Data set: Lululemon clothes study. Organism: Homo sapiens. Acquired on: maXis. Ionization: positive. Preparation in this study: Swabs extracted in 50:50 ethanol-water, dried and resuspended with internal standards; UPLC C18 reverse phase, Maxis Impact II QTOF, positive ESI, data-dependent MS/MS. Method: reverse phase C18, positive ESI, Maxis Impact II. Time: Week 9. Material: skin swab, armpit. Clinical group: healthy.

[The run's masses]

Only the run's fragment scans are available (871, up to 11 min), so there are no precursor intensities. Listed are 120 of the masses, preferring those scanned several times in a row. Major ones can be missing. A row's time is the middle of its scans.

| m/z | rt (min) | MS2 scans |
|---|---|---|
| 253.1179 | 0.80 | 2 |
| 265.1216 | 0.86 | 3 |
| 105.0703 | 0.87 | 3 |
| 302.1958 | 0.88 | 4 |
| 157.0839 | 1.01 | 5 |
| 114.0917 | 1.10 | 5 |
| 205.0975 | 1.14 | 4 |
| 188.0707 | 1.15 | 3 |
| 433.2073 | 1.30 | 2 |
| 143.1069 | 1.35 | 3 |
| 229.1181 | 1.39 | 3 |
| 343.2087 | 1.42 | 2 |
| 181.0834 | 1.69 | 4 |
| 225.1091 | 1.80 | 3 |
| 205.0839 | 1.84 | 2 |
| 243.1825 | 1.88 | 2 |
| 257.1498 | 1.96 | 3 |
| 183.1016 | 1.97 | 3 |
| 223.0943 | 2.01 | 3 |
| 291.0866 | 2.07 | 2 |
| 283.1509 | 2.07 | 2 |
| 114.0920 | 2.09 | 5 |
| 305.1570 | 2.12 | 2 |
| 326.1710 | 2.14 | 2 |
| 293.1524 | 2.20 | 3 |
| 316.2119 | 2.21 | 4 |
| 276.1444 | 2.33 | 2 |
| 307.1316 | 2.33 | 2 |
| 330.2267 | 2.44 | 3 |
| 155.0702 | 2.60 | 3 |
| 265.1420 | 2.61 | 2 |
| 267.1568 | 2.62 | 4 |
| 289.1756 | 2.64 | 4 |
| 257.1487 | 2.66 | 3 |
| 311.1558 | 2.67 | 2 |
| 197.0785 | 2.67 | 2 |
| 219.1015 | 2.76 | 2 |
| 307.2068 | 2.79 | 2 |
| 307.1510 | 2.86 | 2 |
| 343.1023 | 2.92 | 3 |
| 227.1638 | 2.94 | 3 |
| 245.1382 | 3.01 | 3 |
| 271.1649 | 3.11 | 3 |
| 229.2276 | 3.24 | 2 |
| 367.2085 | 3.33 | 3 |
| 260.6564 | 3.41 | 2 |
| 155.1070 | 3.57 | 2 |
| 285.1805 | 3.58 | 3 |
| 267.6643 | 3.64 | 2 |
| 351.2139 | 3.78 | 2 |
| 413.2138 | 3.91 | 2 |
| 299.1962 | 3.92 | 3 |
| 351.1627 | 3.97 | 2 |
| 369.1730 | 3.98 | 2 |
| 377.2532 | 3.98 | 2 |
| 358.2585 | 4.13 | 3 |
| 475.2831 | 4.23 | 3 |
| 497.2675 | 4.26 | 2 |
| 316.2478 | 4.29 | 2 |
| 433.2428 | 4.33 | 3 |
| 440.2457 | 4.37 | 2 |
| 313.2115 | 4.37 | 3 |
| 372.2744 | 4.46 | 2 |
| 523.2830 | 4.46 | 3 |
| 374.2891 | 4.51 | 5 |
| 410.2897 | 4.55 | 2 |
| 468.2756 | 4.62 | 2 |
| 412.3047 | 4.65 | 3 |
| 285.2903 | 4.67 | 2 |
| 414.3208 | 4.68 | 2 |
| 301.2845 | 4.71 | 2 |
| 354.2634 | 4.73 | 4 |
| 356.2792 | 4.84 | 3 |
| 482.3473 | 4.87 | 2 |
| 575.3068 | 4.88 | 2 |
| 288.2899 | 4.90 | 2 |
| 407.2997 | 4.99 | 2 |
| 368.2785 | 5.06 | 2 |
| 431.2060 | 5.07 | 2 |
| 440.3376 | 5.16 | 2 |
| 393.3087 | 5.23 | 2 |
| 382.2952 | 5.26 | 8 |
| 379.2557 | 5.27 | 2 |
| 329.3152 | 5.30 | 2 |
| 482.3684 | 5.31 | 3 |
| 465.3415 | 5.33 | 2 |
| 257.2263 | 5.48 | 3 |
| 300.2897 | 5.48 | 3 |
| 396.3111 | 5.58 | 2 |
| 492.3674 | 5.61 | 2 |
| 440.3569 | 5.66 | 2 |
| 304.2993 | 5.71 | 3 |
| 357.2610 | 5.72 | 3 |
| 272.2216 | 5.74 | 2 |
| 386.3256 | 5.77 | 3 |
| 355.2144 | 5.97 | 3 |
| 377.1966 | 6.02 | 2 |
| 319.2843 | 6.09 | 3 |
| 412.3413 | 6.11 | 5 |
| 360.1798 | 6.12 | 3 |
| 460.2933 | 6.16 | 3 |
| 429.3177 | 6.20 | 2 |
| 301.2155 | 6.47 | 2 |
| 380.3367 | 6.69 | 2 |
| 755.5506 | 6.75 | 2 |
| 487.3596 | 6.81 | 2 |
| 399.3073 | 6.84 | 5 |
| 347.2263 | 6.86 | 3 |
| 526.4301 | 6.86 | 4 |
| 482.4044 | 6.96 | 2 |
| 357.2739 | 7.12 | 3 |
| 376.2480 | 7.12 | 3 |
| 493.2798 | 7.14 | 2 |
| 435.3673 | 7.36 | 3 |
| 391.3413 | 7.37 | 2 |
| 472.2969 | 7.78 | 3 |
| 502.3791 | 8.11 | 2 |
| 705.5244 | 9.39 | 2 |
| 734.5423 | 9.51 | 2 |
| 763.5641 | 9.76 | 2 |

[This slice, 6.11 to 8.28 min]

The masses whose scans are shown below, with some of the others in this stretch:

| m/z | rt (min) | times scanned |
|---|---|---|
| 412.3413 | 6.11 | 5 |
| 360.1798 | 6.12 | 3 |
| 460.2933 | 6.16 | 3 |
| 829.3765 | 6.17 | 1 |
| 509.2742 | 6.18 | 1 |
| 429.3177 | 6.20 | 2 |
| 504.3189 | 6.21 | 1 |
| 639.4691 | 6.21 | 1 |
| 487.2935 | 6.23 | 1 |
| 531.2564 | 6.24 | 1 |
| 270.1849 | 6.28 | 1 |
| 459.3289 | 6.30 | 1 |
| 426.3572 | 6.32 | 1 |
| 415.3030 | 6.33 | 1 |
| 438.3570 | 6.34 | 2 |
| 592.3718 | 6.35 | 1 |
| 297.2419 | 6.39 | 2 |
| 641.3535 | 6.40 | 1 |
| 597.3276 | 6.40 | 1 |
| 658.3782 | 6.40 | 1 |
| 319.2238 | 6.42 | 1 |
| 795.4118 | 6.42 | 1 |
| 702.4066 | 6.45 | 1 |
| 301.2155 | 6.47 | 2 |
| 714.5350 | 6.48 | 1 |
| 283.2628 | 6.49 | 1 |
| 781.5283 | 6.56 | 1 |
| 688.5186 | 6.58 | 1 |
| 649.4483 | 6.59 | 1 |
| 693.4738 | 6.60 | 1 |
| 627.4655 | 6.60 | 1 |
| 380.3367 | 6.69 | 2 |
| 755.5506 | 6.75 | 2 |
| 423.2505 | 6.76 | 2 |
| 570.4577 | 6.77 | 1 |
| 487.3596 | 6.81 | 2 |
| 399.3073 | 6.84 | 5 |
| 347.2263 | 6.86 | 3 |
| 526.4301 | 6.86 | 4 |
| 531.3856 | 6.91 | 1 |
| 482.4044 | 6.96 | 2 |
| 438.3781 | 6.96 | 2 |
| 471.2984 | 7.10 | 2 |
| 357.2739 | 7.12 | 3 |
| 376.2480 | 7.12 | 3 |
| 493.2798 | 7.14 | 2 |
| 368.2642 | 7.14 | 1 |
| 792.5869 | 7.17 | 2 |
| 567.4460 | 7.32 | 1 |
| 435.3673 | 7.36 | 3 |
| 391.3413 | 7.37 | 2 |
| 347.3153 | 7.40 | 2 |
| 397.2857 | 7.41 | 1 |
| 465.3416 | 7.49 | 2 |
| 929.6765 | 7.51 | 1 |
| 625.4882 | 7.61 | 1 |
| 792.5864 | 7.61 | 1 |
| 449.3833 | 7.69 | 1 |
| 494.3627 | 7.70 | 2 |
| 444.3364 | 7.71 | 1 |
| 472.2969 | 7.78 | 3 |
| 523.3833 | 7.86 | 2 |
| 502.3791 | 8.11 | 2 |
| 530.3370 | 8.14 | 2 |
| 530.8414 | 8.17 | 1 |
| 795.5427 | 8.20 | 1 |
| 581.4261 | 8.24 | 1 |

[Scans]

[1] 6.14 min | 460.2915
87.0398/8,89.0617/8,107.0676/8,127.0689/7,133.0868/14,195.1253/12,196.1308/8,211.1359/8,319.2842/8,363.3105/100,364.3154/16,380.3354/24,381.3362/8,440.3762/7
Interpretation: Tentatively CCCCCCCCCCCCOCCOCCOCCOCCOS(=O)(=O)O or a related isomer (C20H42O8S, [M+NH4]+). Class: Organic sulfuric acids and derivatives. A better scan would help confirm this.
Peaks:
363.3105 C20H43O5+ loss of H3NO3S
319.2842 C18H39O4+
133.0868 C6H13O3+

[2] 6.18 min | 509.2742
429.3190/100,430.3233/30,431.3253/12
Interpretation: Tentatively C12-alkyl-5-ethoxy-sulfate, CCCCCCCCCCCCOCCOCCOCCOCCOCCOS(=O)(=O)O or a related isomer (C22H46O9S, [M+Na]+). Class: Organic sulfuric acids and derivatives. Another ion of the same compound would help confirm this.
Peaks:
429.3190 C22H46NaO6+ loss of SO3

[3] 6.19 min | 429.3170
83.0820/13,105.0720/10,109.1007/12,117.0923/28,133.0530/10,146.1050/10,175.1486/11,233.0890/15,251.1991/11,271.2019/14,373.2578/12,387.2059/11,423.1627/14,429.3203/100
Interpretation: Best ion formula, uncertain: C22H46NaO6+. Another ion of the same compound would help confirm this.

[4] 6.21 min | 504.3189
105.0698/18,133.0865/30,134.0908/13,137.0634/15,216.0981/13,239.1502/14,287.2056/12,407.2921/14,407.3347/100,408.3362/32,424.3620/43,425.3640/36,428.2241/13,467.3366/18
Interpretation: Comes out with scan 2, and together they fit one molecule, C22H46O9S, as [M+Na]+ there and [M+NH4]+ here. Tentatively C12-alkyl-5-ethoxy-sulfate, CCCCCCCCCCCCOCCOCCOCCOCCOCCOS(=O)(=O)O or a related isomer (C22H46O9S, [M+NH4]+). A better scan would help confirm this.
Peaks:
407.3347 C22H47O6+ loss of H3NO3S
239.1502 C10H23O6+
137.0634 C5H13O2S+
133.0865 C6H13O3+
105.0698 C8H9+

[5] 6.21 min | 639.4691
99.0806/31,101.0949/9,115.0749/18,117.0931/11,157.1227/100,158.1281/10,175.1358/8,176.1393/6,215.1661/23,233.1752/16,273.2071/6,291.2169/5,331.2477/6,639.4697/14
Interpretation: C33H67O11+; most likely C33H66O11 as [M+H]+. No structure assigned.
Peaks:
639.4697 precursor
331.2477 C18H35O5+
291.2169 C15H31O5+
273.2071 C15H29O4+
233.1752 C12H25O4+
215.1661 C12H23O3+
157.1227 C9H17O2+
115.0749 C6H11O2+
101.0949 C6H13O+
99.0806 C6H11O+

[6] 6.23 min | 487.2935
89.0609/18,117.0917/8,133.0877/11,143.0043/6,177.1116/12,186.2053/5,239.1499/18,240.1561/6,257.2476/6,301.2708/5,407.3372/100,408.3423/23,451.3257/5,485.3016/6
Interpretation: Appears at about the same time as scan 2, and together they fit one molecule, C22H46O9S, as [M+Na]+ there and [M+H]+ here. Likely C12-alkyl-5-ethoxy-sulfate, CCCCCCCCCCCCOCCOCCOCCOCCOCCOS(=O)(=O)O or a close isomer (C22H46O9S, [M+H]+). Class: Organic sulfuric acids and derivatives. A better scan would help confirm this.
Peaks:
407.3372 C22H47O6+ loss of SO3
301.2708 C18H37O3+
257.2476 C16H33O2+
239.1499 C10H23O6+
177.1116 C8H17O4+
133.0877 C6H13O3+
117.0917 C6H13O2+
89.0609 C4H9O2+

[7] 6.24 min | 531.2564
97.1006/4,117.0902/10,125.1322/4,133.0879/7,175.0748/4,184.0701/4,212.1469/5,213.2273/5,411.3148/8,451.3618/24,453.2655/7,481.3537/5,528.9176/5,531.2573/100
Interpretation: Elutes with scan 6, and together they fit one molecule, C22H46O9S, as [M+H]+ there and [M+2Na-H]+ here. Without that clue: By mass alone: 125.1322 C9H17+, 97.1006 C7H13+.

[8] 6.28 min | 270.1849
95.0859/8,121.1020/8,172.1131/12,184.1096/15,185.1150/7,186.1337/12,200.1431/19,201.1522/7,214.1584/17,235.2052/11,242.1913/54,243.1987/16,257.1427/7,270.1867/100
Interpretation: C18H24NO+; most likely C18H23NO as [M+H]+. No structure assigned.
Peaks:
270.1867 precursor
242.1913 C17H24N+ loss of CO
214.1584 C15H20N+ loss of C3H4O
200.1431 C14H18N+ loss of C4H6O
172.1131 C12H14N+ loss of C6H10O
121.1020 C9H13+
95.0859 C7H11+

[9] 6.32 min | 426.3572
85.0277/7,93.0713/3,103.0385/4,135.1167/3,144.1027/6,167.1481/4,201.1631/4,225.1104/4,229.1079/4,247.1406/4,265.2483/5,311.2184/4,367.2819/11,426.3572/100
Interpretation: Fragments are those of a acylcarnitine. Mass fits CAR 18:1, C25H47NO4, as [M+H]+. Double-bond position and branching are not determined.
Peaks:
426.3572 precursor
367.2819 C22H39O4+ loss of C3H9N
311.2184 C18H31O4+
225.1104 C12H17O4+
201.1631 C15H21+
144.1027 C7H14NO2+
135.1167 C10H15+
103.0385 C4H7O3+
93.0713 C7H9+
85.0277 C4H5O2+

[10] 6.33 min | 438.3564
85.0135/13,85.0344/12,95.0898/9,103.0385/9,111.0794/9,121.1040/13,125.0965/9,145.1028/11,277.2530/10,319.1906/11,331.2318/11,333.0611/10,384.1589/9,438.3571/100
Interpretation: Best ion formula, uncertain: C26H48NO4+. A better scan would help confirm this.

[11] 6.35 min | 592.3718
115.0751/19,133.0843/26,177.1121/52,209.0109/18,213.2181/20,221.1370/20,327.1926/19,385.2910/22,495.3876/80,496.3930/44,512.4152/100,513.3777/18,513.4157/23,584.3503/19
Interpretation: Best ion formula, uncertain: C26H58NO11S+. A better scan would help confirm this.

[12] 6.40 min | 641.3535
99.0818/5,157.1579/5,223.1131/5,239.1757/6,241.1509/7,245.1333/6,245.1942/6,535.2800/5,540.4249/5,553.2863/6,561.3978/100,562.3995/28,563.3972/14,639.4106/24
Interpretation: C28H58NaO12S+; most likely C28H58O12S as [M+Na]+. No structure assigned. Another ion of the same compound would help confirm this.
Peaks:
561.3978 C28H58NaO9+ loss of SO3
535.2800 C22H47O12S+
245.1942 C14H29OS+
157.1579 C10H21O+
99.0818 C6H11O+

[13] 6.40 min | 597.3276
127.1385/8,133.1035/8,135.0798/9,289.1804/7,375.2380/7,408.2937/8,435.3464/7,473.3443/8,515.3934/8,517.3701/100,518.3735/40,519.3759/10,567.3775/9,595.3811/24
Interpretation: Tentatively CCCCCCCCCCCCOCCOCCOCCOCCOCCOCCOCCOS(=O)(=O)O or a related isomer (C26H54O11S, [M+Na]+). Class: Organic sulfuric acids and derivatives. A better scan would help confirm this.
Peaks:
517.3701 C26H54NaO8+ loss of SO3
473.3443 C24H50NaO7+
375.2380 C17H36NaO7+
133.1035 C7H17S+

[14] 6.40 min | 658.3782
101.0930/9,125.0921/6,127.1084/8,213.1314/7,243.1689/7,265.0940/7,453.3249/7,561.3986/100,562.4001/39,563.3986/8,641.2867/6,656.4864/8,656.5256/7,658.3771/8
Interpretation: Best ion formula, uncertain: C28H61NNaO12S+. Another ion of the same compound would help confirm this.
Peaks:
658.3771 precursor
561.3986 C28H58NaO9+ loss of H3NO3S
265.0940 C10H17O8+
213.1314 C12H21OS+
125.0921 C6H14NaO+

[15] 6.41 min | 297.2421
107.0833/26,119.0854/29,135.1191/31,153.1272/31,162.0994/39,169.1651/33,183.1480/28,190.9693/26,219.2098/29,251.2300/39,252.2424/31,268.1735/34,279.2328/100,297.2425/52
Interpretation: Ion formula C18H33O3+; adduct and structure open. Much of the strong signal is not assigned to this ion.

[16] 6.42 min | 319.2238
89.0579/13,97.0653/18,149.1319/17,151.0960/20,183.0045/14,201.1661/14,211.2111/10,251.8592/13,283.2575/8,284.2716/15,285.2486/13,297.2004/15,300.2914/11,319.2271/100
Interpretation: Best ion formula, uncertain: C20H31O3+. A better scan would help confirm this.

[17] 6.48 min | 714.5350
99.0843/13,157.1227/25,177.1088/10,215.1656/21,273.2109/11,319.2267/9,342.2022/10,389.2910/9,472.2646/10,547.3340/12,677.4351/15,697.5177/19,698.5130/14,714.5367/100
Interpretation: Best ion formula, uncertain: C36H76NO12+. Another ion of the same compound would help confirm this.
Peaks:
714.5367 precursor
698.5130 C35H72NO12+ loss of CH4
697.5177 C36H73O12+ loss of NH3
389.2910 C21H41O6+
319.2267 C20H31O3+
215.1656 C12H23O3+
157.1227 C9H17O2+

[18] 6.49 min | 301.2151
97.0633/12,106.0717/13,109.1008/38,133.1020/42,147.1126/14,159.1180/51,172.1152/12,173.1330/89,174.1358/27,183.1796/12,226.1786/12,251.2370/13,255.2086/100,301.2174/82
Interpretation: Ion formula C20H29O2+; adduct and structure open.
Peaks:
301.2174 precursor
255.2086 C19H27+ loss of CH2O2
173.1330 C13H17+
159.1180 C12H15+
133.1020 C10H13+
109.1008 C8H13+
97.0633 C6H9O+

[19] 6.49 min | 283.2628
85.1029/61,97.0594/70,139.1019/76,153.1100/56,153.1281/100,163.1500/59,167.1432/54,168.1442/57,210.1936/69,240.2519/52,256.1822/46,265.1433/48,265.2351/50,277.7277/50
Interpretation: Best ion formula, uncertain: C18H35O2+. Much of the strong signal is not assigned to this ion.

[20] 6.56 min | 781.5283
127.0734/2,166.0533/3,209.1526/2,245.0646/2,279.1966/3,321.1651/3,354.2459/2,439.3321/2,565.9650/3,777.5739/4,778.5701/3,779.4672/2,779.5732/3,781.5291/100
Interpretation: Best ion formula, uncertain: C38H78NaO14+. Another ion of the same compound would help confirm this.

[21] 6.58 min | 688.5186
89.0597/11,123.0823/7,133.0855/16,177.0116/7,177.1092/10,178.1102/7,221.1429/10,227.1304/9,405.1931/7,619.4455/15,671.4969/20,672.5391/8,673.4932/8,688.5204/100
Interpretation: Best ion formula, uncertain: C34H74NO12+. A better scan would help confirm this.
Peaks:
688.5204 precursor
671.4969 C34H71O12+ loss of NH3
405.1931 C15H33O12+
133.0855 C6H13O3+
123.0823 C8H11O+
89.0597 C4H9O2+

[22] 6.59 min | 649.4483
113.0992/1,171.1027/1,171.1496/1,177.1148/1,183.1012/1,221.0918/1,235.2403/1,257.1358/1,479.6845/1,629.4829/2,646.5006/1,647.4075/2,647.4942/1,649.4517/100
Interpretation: Best ion formula, uncertain: C32H66NaO11+. Another ion of the same compound would help confirm this.

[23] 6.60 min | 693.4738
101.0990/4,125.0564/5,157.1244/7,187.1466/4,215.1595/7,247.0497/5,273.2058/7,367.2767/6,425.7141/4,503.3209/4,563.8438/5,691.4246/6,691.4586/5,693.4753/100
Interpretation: Best ion formula, uncertain: C34H70NaO12+. Another ion of the same compound would help confirm this.

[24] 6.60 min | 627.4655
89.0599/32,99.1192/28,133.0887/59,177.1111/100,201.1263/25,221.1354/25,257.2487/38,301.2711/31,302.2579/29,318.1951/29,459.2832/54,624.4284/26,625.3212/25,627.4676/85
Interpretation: Best ion formula, uncertain: C32H67O11+.
Peaks:
627.4676 precursor
459.2832 C20H43O11+
301.2711 C18H37O3+
257.2487 C16H33O2+
201.1263 C14H17O+
177.1111 C8H17O4+
89.0599 C4H9O2+
Ranked candidates for C32H66O11 [M+H]+:
CCCCCCCCCCCCOCCOCCOCCOCCOCCOCCOCCOCCOCCOCCO 0.38
CC(C)CC(C)CC(CC(C)C)OCCOCCOCCOCCOCCOCCOCCOCCOCCOCCO 0.05
CC(C)CC(C)CC(CC(C)C)OOCCOCCOCCOCCOCCCCOCCOCCOCCOCCO 0.05
CCCCCCOCCOCCOCCOCCOCCOCCOCCOCCOCCOCCOCCCCCC 0.03
other 0.49

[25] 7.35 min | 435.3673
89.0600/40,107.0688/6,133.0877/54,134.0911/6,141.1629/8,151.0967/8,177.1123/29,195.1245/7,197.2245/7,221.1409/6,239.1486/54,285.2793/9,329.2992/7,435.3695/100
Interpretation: C24H51O6+; most likely C24H50O6 as [M+H]+. No structure assigned. Class: Organooxygen compounds.
Peaks:
435.3695 precursor
285.2793 C18H37O2+
239.1486 C10H23O6+
197.2245 C14H29+
195.1245 C8H19O5+
151.0967 C6H15O4+
141.1629 C10H21+
107.0688 C4H11O3+
Ranked candidates for C24H50O6 [M+H]+:
CCCCCCCCCCCCCCOCCOCCOCCOCCOCCO 0.47
other 0.53

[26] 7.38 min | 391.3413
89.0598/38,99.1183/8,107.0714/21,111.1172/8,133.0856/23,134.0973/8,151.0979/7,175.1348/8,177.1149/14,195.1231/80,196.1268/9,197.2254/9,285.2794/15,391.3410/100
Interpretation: C22H47O5+; most likely C22H46O5 as [M+H]+. No structure assigned. Class: Organooxygen compounds.
Peaks:
391.3410 precursor
285.2794 C18H37O2+
197.2254 C14H29+
195.1231 C8H19O5+
175.1348 C9H19O3+
151.0979 C6H15O4+
111.1172 C8H15+
107.0714 C4H11O3+
99.1183 C7H15+
Ranked candidates for C22H46O5 [M+H]+:
2-[2-[2-(2-tetradecoxyethoxy)ethoxy]ethoxy]ethanol, CCCCCCCCCCCCCCOCCOCCOCCOCCO 0.48
other 0.52

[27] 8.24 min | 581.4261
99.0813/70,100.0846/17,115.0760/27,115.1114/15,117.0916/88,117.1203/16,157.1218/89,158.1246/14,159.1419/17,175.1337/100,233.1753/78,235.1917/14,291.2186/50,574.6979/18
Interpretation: Ion formula C30H61O10+; adduct and structure open.
Peaks:
291.2186 C15H31O5+
235.1917 C12H27O4+
233.1753 C12H25O4+
175.1337 C9H19O3+
157.1218 C9H17O2+
117.0916 C6H13O2+
115.1114 C7H15O+
115.0760 C6H11O2+
99.0813 C6H11O+

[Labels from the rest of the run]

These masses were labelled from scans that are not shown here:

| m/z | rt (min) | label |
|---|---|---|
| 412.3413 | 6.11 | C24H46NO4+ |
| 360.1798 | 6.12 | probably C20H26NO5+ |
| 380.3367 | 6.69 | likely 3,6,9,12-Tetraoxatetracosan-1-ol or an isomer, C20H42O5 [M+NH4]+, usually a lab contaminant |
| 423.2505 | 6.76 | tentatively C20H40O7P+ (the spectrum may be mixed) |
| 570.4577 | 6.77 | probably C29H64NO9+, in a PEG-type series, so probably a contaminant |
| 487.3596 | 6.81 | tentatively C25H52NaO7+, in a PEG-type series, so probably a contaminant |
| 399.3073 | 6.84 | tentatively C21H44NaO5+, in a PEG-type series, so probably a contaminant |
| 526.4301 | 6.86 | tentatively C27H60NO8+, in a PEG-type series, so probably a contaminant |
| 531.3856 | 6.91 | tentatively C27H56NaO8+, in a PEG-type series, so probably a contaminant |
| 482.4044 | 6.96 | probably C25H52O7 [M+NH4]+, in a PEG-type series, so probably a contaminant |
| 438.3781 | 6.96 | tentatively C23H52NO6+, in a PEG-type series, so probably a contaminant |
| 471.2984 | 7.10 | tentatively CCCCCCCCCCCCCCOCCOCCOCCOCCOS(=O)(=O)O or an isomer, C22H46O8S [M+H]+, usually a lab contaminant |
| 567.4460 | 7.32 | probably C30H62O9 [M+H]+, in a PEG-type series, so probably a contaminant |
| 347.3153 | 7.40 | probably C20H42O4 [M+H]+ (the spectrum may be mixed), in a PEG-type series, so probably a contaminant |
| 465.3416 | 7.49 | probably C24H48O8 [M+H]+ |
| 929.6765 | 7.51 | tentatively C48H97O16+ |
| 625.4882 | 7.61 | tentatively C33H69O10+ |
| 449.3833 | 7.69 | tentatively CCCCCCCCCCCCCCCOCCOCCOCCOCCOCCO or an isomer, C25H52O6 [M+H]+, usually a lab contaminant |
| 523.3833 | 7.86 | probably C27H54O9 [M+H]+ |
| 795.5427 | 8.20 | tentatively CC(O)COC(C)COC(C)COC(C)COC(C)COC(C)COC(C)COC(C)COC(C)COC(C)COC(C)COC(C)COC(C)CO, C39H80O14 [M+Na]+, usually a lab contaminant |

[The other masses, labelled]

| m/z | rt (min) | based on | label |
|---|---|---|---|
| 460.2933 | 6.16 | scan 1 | tentatively CCCCCCCCCCCCOCCOCCOCCOCCOS(=O)(=O)O or an isomer, C20H42O8S [M+NH4]+, usually a lab contaminant |
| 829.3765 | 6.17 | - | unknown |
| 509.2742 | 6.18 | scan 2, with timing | probably [M+Na]+ of the molecule that gives 487.2935 (likely C12-alkyl-5-ethoxy-sulfate or an isomer), usually a lab contaminant |
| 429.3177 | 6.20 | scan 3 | tentatively C22H46NaO6+ |
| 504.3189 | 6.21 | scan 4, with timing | probably [M+NH4]+ of the molecule that gives 487.2935 (likely C12-alkyl-5-ethoxy-sulfate or an isomer), usually a lab contaminant |
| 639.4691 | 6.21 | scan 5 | probably C33H66O11 [M+H]+ |
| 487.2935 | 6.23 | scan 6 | likely C12-alkyl-5-ethoxy-sulfate or an isomer, C22H46O9S [M+H]+, usually a lab contaminant |
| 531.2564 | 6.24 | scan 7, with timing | probably [M+2Na-H]+ of the molecule that gives 487.2935 (likely C12-alkyl-5-ethoxy-sulfate or an isomer), usually a lab contaminant |
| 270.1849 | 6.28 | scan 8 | probably C18H23NO [M+H]+ |
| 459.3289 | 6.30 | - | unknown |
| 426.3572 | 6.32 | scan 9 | CAR 18:1, C25H47NO4 [M+H]+ |
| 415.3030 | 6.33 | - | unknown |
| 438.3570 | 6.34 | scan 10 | tentatively C26H48NO4+ |
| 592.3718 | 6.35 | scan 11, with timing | probably [M+NH4]+ of the molecule that gives 597.3276 (tentatively CCCCCCCCCCCCOCCOCCOCCOCCOCCOCCOCCOS(=O)(=O)O or an isomer), usually a lab contaminant |
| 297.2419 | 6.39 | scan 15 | probably C18H33O3+ (the spectrum may be mixed) |
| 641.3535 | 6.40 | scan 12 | probably C28H58O12S [M+Na]+ |
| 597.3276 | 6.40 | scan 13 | tentatively CCCCCCCCCCCCOCCOCCOCCOCCOCCOCCOCCOS(=O)(=O)O or an isomer, C26H54O11S [M+Na]+, usually a lab contaminant |
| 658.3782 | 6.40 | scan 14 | tentatively C28H61NNaO12S+ |
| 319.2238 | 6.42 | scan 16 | tentatively C20H31O3+ |
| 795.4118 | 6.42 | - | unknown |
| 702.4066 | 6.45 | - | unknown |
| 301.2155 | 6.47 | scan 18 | C20H29O2+ |
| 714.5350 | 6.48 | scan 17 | tentatively C36H76NO12+ |
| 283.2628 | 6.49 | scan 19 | tentatively C18H35O2+ (the spectrum may be mixed) |
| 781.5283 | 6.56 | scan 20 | tentatively C38H78NaO14+ |
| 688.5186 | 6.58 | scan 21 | tentatively C34H74NO12+ |
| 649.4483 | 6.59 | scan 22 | tentatively C32H66NaO11+ |
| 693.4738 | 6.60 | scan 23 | tentatively C34H70NaO12+ |
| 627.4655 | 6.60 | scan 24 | tentatively C32H67O11+ |
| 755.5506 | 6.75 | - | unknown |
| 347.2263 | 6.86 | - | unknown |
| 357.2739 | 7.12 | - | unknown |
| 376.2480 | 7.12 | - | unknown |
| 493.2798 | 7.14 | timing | probably [M+Na]+ of the molecule that gives 471.2984 (tentatively CCCCCCCCCCCCCCOCCOCCOCCOCCOS(=O)(=O)O or an isomer), usually a lab contaminant |
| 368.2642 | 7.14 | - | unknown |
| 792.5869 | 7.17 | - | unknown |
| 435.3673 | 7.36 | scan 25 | probably C24H50O6 [M+H]+, in a PEG-type series, so probably a contaminant |
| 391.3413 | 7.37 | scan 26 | probably C22H46O5 [M+H]+, in a PEG-type series, so probably a contaminant |
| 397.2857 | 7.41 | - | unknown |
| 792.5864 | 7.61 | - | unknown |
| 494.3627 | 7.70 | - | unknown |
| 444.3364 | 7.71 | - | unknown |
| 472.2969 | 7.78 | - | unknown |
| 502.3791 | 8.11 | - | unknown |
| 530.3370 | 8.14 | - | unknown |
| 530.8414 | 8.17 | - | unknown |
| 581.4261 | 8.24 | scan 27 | C30H61O10+ |

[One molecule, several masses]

- At 6.23 min, 4 masses probably come from one molecule, likely C12-alkyl-5-ethoxy-sulfate or an isomer (C22H46O9S), usually a lab contaminant: 487.2935 [M+H]+, 509.2742 [M+Na]+, 504.3189 [M+NH4]+ and 531.2564 [M+2Na-H]+.
- At 6.40 min, 2 masses probably come from one molecule, tentatively CCCCCCCCCCCCOCCOCCOCCOCCOCCOCCOCCOS(=O)(=O)O or an isomer (C26H54O11S), usually a lab contaminant: 597.3276 [M+Na]+ and 592.3718 [M+NH4]+.
- At 7.10 min, 2 masses probably come from one molecule, tentatively CCCCCCCCCCCCCCOCCOCCOCCOCCOS(=O)(=O)O or an isomer (C22H46O8S), usually a lab contaminant: 471.2984 [M+H]+ and 493.2798 [M+Na]+.